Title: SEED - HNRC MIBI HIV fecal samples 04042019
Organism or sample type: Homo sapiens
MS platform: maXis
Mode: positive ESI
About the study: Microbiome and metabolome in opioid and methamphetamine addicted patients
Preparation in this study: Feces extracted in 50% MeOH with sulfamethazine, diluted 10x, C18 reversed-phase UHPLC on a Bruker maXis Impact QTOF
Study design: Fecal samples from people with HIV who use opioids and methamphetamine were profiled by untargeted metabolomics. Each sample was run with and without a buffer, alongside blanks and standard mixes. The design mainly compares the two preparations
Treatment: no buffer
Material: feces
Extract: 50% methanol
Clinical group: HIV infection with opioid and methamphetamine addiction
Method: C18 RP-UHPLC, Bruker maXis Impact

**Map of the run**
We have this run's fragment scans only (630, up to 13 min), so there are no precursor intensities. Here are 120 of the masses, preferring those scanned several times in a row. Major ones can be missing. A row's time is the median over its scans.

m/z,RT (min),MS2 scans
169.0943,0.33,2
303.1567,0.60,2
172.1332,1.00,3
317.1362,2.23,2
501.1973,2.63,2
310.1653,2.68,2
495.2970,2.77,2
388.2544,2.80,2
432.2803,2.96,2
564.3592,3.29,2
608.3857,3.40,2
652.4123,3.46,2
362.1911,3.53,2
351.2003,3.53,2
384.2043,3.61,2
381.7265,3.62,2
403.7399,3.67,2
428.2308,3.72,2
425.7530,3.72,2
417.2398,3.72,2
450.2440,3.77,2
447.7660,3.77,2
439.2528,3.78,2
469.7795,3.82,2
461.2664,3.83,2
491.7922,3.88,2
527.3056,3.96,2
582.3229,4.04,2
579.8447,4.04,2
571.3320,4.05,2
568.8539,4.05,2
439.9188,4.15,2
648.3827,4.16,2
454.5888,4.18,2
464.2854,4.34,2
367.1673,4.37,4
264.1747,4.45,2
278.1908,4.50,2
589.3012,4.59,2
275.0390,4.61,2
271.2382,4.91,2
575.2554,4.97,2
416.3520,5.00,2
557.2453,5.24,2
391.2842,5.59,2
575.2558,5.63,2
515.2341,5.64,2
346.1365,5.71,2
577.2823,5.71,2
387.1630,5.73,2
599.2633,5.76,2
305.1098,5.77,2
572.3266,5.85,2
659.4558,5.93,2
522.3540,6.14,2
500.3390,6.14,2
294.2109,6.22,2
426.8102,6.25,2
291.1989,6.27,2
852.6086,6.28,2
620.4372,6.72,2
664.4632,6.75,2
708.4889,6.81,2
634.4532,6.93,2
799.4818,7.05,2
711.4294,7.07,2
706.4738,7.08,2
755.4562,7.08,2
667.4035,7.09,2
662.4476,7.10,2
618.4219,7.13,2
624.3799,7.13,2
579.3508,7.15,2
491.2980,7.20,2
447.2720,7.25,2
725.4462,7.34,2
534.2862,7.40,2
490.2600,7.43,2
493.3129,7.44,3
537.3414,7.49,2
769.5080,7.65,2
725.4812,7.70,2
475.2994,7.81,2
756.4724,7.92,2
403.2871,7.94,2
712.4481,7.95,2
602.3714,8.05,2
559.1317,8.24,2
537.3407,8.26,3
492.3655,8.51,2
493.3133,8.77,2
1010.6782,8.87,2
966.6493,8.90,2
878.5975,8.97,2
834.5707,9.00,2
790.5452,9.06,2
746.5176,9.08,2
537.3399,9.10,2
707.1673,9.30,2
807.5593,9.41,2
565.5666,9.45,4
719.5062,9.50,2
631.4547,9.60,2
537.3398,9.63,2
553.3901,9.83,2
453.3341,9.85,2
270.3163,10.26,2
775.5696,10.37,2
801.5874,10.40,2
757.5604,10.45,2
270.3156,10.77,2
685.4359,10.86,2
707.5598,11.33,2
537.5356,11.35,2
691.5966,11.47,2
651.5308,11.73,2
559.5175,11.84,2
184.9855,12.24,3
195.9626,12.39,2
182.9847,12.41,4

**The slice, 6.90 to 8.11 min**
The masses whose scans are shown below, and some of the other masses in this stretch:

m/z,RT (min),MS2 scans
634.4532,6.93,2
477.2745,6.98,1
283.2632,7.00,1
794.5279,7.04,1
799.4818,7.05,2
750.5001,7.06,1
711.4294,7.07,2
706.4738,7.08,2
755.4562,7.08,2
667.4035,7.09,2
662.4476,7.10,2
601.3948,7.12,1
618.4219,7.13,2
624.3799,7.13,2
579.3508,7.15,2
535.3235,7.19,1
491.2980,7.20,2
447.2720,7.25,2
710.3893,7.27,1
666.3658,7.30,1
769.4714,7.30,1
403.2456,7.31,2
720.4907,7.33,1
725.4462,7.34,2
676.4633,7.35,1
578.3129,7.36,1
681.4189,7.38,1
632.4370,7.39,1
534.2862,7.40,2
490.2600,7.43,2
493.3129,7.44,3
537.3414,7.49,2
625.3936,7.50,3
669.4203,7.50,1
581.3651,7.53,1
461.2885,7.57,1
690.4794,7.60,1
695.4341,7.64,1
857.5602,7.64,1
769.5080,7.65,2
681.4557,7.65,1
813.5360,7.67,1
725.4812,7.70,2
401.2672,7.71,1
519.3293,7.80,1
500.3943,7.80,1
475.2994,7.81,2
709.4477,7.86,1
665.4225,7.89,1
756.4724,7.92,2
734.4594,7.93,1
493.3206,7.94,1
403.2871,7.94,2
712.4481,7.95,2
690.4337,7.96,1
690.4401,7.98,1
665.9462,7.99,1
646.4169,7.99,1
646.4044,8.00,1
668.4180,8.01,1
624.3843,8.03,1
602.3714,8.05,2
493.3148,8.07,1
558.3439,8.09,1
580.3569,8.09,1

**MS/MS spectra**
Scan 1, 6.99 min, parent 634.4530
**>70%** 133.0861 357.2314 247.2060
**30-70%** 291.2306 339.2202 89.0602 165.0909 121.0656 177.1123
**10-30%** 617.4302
Tentatively Nonoxynol-9, CCCCCCCCCc1ccc(OCCOCCOCCOCCOCCOCCOCCOCCOCCO)cc1 (C33H60O10, [M+NH4]+). Likely class: Phenol ethers.
Assigned peaks:
89.0602 C4H9O2+
133.0861 C6H13O3+
165.0909 C10H13O2+
177.1123 C8H17O4+
247.2060 C17H27O+
291.2306 C19H31O2+
Structure candidates for C33H60O10 [M+NH4]+, most likely first:
Nonoxynol-9, CCCCCCCCCc1ccc(OCCOCCOCCOCCOCCOCCOCCOCCOCCO)cc1 0.51
CCC(C)CCC(CC)c1ccc(OCCOCCOCCOCCOCCOCCOCCOCCOCCO)cc1 0.07
CCC(C)CC(C)(CC)c1ccc(OCCOCCOCCOCCOCCOCCOCCOCCOCCO)cc1 0.06
CCCCCCC(C)(C)c1ccc(OCCOCCOCCOCCOCCOCCOCCOCCOCCO)cc1 0.05
not listed 0.31

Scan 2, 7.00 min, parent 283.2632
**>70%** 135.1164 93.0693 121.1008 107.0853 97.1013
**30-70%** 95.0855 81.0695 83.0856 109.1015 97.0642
Ion C18H35O2+, likely [M+H]+ of C18H34O2; structure open.
Assigned peaks:
81.0695 C6H9+
83.0856 C6H11+
93.0693 C7H9+
95.0855 C7H11+
97.0642 C6H9O+
97.1013 C7H13+
107.0853 C8H11+
109.1015 C8H13+
121.1008 C9H13+
135.1164 C10H15+

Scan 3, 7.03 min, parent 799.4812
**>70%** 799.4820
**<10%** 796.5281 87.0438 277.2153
Ion C40H72NaO14+, likely [M+Na]+ of C40H72O14; structure open. Another ion of the same compound would help confirm this.
Assigned peaks:
87.0438 C4H7O2+
277.2153 C18H29O2+
799.4820 C40H72NaO14+ precursor

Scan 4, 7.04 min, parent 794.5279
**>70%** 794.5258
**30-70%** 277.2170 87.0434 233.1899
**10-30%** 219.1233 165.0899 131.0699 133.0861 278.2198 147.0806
Appears at about the same time as scan 3, and together they fit one molecule, C40H72O14, as [M+Na]+ there and [M+NH4]+ here. That would make the ion C40H76NO14+.
Assigned peaks:
87.0434 C4H7O2+
131.0699 C6H11O3+
133.0861 C6H13O3+
147.0806 C10H11O+
165.0899 C10H13O2+
219.1233 C10H19O5+
233.1899 C16H25O+
794.5258 C40H76NO14+ precursor
Structure candidates for C40H72O14 [M+NH4]+, most likely first:
CCCCCCCCc1ccc(OCCOCCOCCOCCOCCOCCOCCOCCOCCOCCOCCOCCOC(C)=O)cc1 0.28
CC(=O)OCCOCCOCCOCCOCCOCCOCCOCCOCCOCCOCCOCCOc1ccc(C(C)(C)CC(C)(C)C)cc1 (in silico) 0.08
not listed 0.64

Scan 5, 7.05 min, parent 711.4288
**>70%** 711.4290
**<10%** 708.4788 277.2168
Best ion formula, uncertain: C36H64NaO12+. Another ion of the same compound would help confirm this.

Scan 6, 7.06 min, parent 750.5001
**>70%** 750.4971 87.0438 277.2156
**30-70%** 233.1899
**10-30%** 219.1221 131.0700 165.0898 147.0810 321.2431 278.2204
Tentatively CCCCCCCCc1ccc(OCCOCCOCCOCCOCCOCCOCCOCCOCCOCCOCCOC(C)=O)cc1 or a related isomer (C38H68O13, [M+NH4]+).
Assigned peaks:
87.0438 C4H7O2+
131.0700 C6H11O3+
147.0810 C10H11O+
165.0898 C10H13O2+
219.1221 C10H19O5+
233.1899 C16H25O+
277.2156 C18H29O2+
750.4971 C38H72NO13+ precursor

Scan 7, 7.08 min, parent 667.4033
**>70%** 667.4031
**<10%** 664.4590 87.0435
Ion formula C34H60NaO11+; adduct and structure open. Another ion of the same compound would help confirm this.

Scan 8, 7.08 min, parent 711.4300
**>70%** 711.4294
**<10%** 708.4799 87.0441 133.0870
Best ion formula, uncertain: C36H64NaO12+.

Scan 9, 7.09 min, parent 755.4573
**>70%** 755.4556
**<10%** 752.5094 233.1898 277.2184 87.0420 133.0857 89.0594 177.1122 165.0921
Comes out with scan 6, and the two masses fit one molecule, C38H68O13, as [M+NH4]+ there and [M+Na]+ here. The ion is then C38H68NaO13+.

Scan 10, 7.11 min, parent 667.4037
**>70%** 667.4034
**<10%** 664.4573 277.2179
Ion formula C34H60NaO11+; adduct and structure open. Another ion of the same compound would help confirm this.

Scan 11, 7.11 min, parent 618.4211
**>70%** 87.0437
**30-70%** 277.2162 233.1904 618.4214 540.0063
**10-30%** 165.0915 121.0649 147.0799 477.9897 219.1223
Tentatively CCCCCCCCc1ccc(OCCOCCOCCOCCOCCOCCOCCOCCOC(C)=O)cc1 or a related isomer (C32H56O10, [M+NH4]+).
Assigned peaks:
87.0437 C4H7O2+
121.0649 C8H9O+
147.0799 C10H11O+
165.0915 C10H13O2+
219.1223 C10H19O5+
233.1904 C16H25O+
277.2162 C18H29O2+
618.4214 C32H60NO10+ precursor
Structure candidates for C32H56O10 [M+NH4]+, most likely first:
CCCCCCCCc1ccc(OCCOCCOCCOCCOCCOCCOCCOCCOC(C)=O)cc1 0.28
CC(=O)OCCOCCOCCOCCOCCOCCOCCOCCOc1ccc(C(C)(C)CC(C)(C)C)cc1 (in silico) 0.11
not listed 0.61

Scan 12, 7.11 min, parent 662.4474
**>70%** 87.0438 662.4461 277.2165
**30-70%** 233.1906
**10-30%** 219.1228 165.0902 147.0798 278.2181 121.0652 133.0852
Tentatively CCCCCCCCc1ccc(OCCOCCOCCOCCOCCOCCOCCOCCOCCOC(C)=O)cc1 or a related isomer (C34H60O11, [M+NH4]+).
Assigned peaks:
87.0438 C4H7O2+
121.0652 C8H9O+
133.0852 C6H13O3+
147.0798 C10H11O+
165.0902 C10H13O2+
219.1228 C10H19O5+
233.1906 C16H25O+
277.2165 C18H29O2+
662.4461 C34H64NO11+ precursor
Structure candidates for C34H60O11 [M+NH4]+, most likely first:
CCCCCCCCc1ccc(OCCOCCOCCOCCOCCOCCOCCOCCOCCOC(C)=O)cc1 0.22
CC(=O)OCCOCCOCCOCCOCCOCCOCCOCCOCCOc1ccc(C(C)(C)CC(C)(C)C)cc1 (in silico) 0.06
not listed 0.72

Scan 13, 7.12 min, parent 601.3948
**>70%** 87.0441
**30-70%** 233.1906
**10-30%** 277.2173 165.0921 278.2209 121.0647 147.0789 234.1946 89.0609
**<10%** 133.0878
Elutes with scan 11, and the two masses fit one molecule, C32H56O10, as [M+NH4]+ there and [M+H]+ here. So this ion is probably C32H57O10+.
Assigned peaks:
87.0441 C4H7O2+
121.0647 C8H9O+
233.1906 C16H25O+

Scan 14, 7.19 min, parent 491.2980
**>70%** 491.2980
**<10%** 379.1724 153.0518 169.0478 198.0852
Ion C26H44NaO7+, likely [M+Na]+ of C26H44O7; structure open.
Assigned peaks:
153.0518 C6H10NaO3+
169.0478 C6H10NaO4+
379.1724 C18H28NaO7+
491.2980 C26H44NaO7+ precursor

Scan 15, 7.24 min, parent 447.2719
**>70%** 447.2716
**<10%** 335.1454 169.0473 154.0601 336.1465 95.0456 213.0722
Ion C24H40NaO6+, likely [M+Na]+ of C24H40O6; structure open.
Assigned peaks:
169.0473 C6H10NaO4+
213.0722 C8H14NaO5+
335.1454 C16H24NaO6+
447.2716 C24H40NaO6+ precursor

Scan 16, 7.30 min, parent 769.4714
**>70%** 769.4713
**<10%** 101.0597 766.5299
Ion C39H70NaO13+, likely [M+Na]+ of C39H70O13; structure open. Another ion of the same compound would help confirm this.
Assigned peaks:
101.0597 C5H9O2+
769.4713 C39H70NaO13+ precursor

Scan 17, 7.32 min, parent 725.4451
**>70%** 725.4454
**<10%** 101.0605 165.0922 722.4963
Best ion formula, uncertain: C43H67O5P2+. This scan alone may not settle the call.

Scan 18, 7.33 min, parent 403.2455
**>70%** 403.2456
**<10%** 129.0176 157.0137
Ion C22H36NaO5+, likely [M+Na]+ of C22H36O5; structure open. This scan alone may not settle the call.
Assigned peaks:
129.0176 C5H5O4+
157.0137 C6H5O5+
403.2456 C22H36NaO5+ precursor

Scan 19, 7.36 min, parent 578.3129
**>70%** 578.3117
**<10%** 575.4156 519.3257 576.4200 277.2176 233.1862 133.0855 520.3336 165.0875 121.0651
Best ion formula, uncertain: C29H49NNaO7S+. Another ion of the same compound would help confirm this.

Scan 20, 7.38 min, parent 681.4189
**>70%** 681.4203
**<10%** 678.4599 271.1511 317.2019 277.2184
Ion formula C35H62NaO11+; adduct and structure open. Another ion of the same compound would help confirm this.

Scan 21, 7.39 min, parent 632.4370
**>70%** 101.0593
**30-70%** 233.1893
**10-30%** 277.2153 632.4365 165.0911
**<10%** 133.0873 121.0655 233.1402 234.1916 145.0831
Ion C33H62NO10+, likely [M+NH4]+ of C33H58O10; structure open.
Assigned peaks:
101.0593 C5H9O2+
121.0655 C8H9O+
165.0911 C10H13O2+
233.1893 C16H25O+
277.2153 C18H29O2+
632.4365 C33H62NO10+ precursor
Structure candidates for C33H58O10 [M+NH4]+, most likely first:
CCC(=O)OCCOCCOCCOCCOCCOCCOCCOCCOc1ccc(C(C)(C)CC(C)(C)C)cc1 (in silico) 0.08
CCCCCCCCc1ccc(OCCOCCOCCOCCOCCOCCOCCOCCC(=O)OCC)cc1 0.03
not listed 0.89

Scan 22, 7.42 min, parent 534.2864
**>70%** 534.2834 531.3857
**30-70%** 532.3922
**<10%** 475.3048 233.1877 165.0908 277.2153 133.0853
Best ion formula, uncertain: C27H45NNaO6S+. This scan alone may not settle the call. Some main peaks are unassigned, so the spectrum may be mixed.

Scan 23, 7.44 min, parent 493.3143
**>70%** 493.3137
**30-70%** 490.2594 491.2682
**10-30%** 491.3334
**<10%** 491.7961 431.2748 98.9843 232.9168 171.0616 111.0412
Ion formula C26H46NaO7+; adduct and structure open. Another ion of the same compound would help confirm this. Some main peaks are unassigned, so the spectrum may be mixed.

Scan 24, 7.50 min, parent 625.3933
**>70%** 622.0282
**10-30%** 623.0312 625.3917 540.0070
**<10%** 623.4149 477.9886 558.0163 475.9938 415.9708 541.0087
Best ion formula, uncertain: C34H57O10+. This spectrum alone may not be enough to confirm it. Some main peaks are unassigned, so the spectrum may be mixed.

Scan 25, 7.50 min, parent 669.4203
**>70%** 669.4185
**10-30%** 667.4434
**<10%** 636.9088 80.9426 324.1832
Best ion formula, uncertain: C34H62NaO11+. Another ion of the same compound would help confirm this.

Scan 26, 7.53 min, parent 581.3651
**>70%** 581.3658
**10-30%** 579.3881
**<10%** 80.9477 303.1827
Best ion formula, uncertain: C30H54NaO9+. Another ion of the same compound would help confirm this.

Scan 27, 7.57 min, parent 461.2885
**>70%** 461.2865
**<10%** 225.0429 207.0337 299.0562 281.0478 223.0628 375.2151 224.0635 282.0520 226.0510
Reads as siloxane background ion.

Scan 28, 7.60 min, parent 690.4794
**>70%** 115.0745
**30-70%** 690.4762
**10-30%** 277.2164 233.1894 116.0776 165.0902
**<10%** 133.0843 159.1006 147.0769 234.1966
Tentatively CCCCCCCCc1ccc(OCCOCCOCCOCCOCCOCCOCCOCCOCCOC(=O)CCC)cc1 (C36H64O11, [M+NH4]+).
Assigned peaks:
115.0745 C6H11O2+
159.1006 C8H15O3+
165.0902 C10H13O2+
233.1894 C16H25O+
277.2164 C18H29O2+
690.4762 C36H68NO11+ precursor
Structure candidates, most likely first:
CCCCCCCCc1ccc(OCCOCCOCCOCCOCCOCCOCCOCCOCCOC(=O)CCC)cc1 as [M+NH4]+ 0.61
C=COCCOCCOCCOCCOCCOCCOCCOCCOCCOCCOc1ccc(CCCCCCCC)cc1 as [M+NH4]+ 0.06
CCCCCCCCc1ccc(OCCOCCOCCOCCOCCOCCOCCOCCOCCOCCOCCN)cc1 as [M+H]+ 0.05
not listed 0.28

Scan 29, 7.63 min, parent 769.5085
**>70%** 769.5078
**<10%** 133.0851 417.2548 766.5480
Ion C40H74NaO12+, likely [M+Na]+ of C40H74O12; structure open. Likely class: Benzene and substituted derivatives. Another ion of the same compound would help confirm this.
Assigned peaks:
133.0851 C6H13O3+
769.5078 C40H74NaO12+ precursor

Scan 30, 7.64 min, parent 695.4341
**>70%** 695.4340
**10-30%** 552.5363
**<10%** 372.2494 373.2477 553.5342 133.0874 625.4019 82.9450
Appears at about the same time as scan 28, and the two masses fit one molecule, C36H64O11, as [M+NH4]+ there and [M+Na]+ here. That would make the ion C36H64NaO11+.

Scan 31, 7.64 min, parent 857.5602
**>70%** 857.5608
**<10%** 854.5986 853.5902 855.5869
Best ion formula, uncertain: C44H82NaO14+. Another ion of the same compound would help confirm this.

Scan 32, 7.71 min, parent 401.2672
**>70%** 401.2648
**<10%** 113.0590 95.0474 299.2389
Best ion formula, uncertain: C23H38NaO4+. This scan alone may not settle the call.
Assigned peaks:
95.0474 C4H8NaO+
113.0590 C6H9O2+
401.2648 C23H38NaO4+ precursor

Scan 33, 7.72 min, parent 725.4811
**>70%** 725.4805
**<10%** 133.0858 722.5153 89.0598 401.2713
Ion C38H70NaO11+, likely [M+Na]+ of C38H70O11; structure open. Likely class: Benzene and substituted derivatives. Another ion of the same compound would help confirm this.

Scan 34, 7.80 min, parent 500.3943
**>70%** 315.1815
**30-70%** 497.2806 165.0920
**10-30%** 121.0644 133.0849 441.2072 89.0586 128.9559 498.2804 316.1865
Best ion formula, uncertain: C28H54NO6+. This scan alone may not settle the call.

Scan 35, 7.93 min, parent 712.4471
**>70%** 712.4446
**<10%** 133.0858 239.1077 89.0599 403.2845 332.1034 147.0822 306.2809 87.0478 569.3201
By mass alone: 133.0858 C6H13O3+, 89.0599 C4H9O2+.

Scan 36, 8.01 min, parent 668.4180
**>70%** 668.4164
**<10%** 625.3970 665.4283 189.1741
Best ion formula, uncertain: C36H62NO8S+. This scan alone may not settle the call.

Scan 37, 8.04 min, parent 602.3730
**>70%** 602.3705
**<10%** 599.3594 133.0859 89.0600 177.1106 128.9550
Best ion formula, uncertain: C27H56NO13+. This scan alone may not settle the call.

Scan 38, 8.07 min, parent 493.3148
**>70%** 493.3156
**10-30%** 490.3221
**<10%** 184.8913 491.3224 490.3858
Best ion formula, uncertain: C26H46NaO7+. Another ion of the same compound would help confirm this.

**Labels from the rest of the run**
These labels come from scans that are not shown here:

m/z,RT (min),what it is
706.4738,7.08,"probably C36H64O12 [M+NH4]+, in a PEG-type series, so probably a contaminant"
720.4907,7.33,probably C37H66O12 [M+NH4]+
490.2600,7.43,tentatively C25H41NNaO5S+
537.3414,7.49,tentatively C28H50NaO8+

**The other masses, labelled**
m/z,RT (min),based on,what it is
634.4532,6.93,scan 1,"tentatively Nonoxynol-9, C33H60O10 [M+NH4]+, usually a lab contaminant"
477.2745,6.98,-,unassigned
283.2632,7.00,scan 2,probably C18H34O2 [M+H]+
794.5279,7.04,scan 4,"probably C40H72O14 [M+NH4]+, in a PEG-type series, so probably a contaminant"
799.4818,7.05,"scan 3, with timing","probably [M+Na]+ of the molecule that gives 794.5279 (C40H72O14), in a PEG-type series, so probably a contaminant"
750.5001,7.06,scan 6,"tentatively CCCCCCCCc1ccc(OCCOCCOCCOCCOCCOCCOCCOCCOCCOCCOCCOC(C)=O)cc1 or an isomer, C38H68O13 [M+NH4]+, usually a lab contaminant"
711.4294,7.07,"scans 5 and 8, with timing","probably [M+Na]+ of the molecule that gives 706.4738 (C36H64O12), in a PEG-type series, so probably a contaminant"
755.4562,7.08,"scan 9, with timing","probably [M+Na]+ of the molecule that gives 750.5001 (C38H68O13), usually a lab contaminant"
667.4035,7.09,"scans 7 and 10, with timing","probably [M+Na]+ of the molecule that gives 662.4476 (C34H60O11), usually a lab contaminant"
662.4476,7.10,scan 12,"tentatively CCCCCCCCc1ccc(OCCOCCOCCOCCOCCOCCOCCOCCOCCOC(C)=O)cc1 or an isomer, C34H60O11 [M+NH4]+, usually a lab contaminant"
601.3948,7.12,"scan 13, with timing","probably [M+H]+ of the molecule that gives 618.4219 (C32H56O10), usually a lab contaminant"
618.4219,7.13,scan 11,"tentatively CCCCCCCCc1ccc(OCCOCCOCCOCCOCCOCCOCCOCCOC(C)=O)cc1 or an isomer, C32H56O10 [M+NH4]+, usually a lab contaminant"
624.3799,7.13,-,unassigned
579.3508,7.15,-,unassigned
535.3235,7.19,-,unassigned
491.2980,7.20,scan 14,probably C26H44O7 [M+Na]+
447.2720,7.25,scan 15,probably C24H40O6 [M+Na]+
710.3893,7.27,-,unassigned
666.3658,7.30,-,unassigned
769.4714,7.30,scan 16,probably C39H70O13 [M+Na]+
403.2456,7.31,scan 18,probably C22H36O5 [M+Na]+
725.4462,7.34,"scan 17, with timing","tentatively C43H67O5P2+, though it may just be [M+Na]+ of the molecule that gives 720.4907 (C37H66O12)"
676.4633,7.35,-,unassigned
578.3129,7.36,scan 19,tentatively C29H49NNaO7S+
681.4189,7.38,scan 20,probably C35H62NaO11+
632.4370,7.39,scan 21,probably C33H58O10 [M+NH4]+
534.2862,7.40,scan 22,tentatively C27H45NNaO6S+ (the spectrum may be mixed)
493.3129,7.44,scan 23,probably C26H46NaO7+ (the spectrum may be mixed)
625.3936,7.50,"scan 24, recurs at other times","tentatively C34H57O10+ (the spectrum may be mixed) (perhaps background, or a peak's tail)"
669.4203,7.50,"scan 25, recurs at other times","tentatively C34H62NaO11+ (perhaps background, or a peak's tail)"
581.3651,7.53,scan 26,tentatively C30H54NaO9+
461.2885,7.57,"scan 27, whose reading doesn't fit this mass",unassigned
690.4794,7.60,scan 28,"tentatively CCCCCCCCc1ccc(OCCOCCOCCOCCOCCOCCOCCOCCOCCOC(=O)CCC)cc1, C36H64O11 [M+NH4]+, usually a lab contaminant"
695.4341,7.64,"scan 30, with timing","probably [M+Na]+ of the molecule that gives 690.4794 (C36H64O11), usually a lab contaminant"
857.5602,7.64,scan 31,"tentatively C44H82NaO14+, in a PEG-type series, so probably a contaminant"
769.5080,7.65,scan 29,"probably C40H74O12 [M+Na]+, in a PEG-type series, so probably a contaminant"
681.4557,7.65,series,"probably a PEG-type polymer or detergent, one of a series with steps of C2H4O"
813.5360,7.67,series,"probably a PEG-type polymer or detergent, one of a series with steps of C2H4O"
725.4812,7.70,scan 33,"probably C38H70O11 [M+Na]+, in a PEG-type series, so probably a contaminant"
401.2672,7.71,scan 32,tentatively C23H38NaO4+
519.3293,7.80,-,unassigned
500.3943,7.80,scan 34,tentatively C28H54NO6+
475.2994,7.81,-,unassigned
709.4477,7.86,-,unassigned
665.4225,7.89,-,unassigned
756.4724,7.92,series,"probably a PEG-type polymer or detergent, one of a series with steps of C2H4O"
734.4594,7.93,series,"probably a PEG-type polymer or detergent, one of a series with steps of C2H4O"
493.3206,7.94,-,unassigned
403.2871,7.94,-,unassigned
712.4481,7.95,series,"probably a PEG-type polymer or detergent, one of a series with steps of C2H4O"
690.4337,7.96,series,"probably a PEG-type polymer or detergent, one of a series with steps of C2H4O"
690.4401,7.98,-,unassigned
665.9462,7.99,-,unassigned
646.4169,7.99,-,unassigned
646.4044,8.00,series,"probably a PEG-type polymer or detergent, one of a series with steps of C2H4O"
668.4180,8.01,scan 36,"tentatively C36H62NO8S+, in a PEG-type series, so probably a contaminant"
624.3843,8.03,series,"probably a PEG-type polymer or detergent, one of a series with steps of C2H4O"
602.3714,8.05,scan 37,"tentatively C27H56NO13+, in a PEG-type series, so probably a contaminant"
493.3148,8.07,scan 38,tentatively C26H46NaO7+
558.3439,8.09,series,"probably a PEG-type polymer or detergent, one of a series with steps of C2H4O"
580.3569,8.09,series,"probably a PEG-type polymer or detergent, one of a series with steps of C2H4O"

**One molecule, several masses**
- At 7.04 min, 2 masses probably come from one molecule, C40H72O14, in a PEG-type series, so probably a contaminant: 794.5279 [M+NH4]+ and 799.4818 [M+Na]+.
- At 7.06 min, 2 masses probably come from one molecule, tentatively CCCCCCCCc1ccc(OCCOCCOCCOCCOCCOCCOCCOCCOCCOCCOCCOC(C)=O)cc1 or an isomer (C38H68O13), usually a lab contaminant: 750.5001 [M+NH4]+ and 755.4562 [M+Na]+.
- At 7.08 min, 2 masses probably come from one molecule, C36H64O12, in a PEG-type series, so probably a contaminant: 706.4738 [M+NH4]+ and 711.4294 [M+Na]+.
- At 7.10 min, 2 masses probably come from one molecule, tentatively CCCCCCCCc1ccc(OCCOCCOCCOCCOCCOCCOCCOCCOCCOC(C)=O)cc1 or an isomer (C34H60O11), usually a lab contaminant: 662.4476 [M+NH4]+ and 667.4035 [M+Na]+.
- At 7.13 min, 2 masses probably come from one molecule, tentatively CCCCCCCCc1ccc(OCCOCCOCCOCCOCCOCCOCCOCCOC(C)=O)cc1 or an isomer (C32H56O10), usually a lab contaminant: 618.4219 [M+NH4]+ and 601.3948 [M+H]+.
- At 7.60 min, 2 masses probably come from one molecule, tentatively CCCCCCCCc1ccc(OCCOCCOCCOCCOCCOCCOCCOCCOCCOC(=O)CCC)cc1 (C36H64O11), usually a lab contaminant: 690.4794 [M+NH4]+ and 695.4341 [M+Na]+.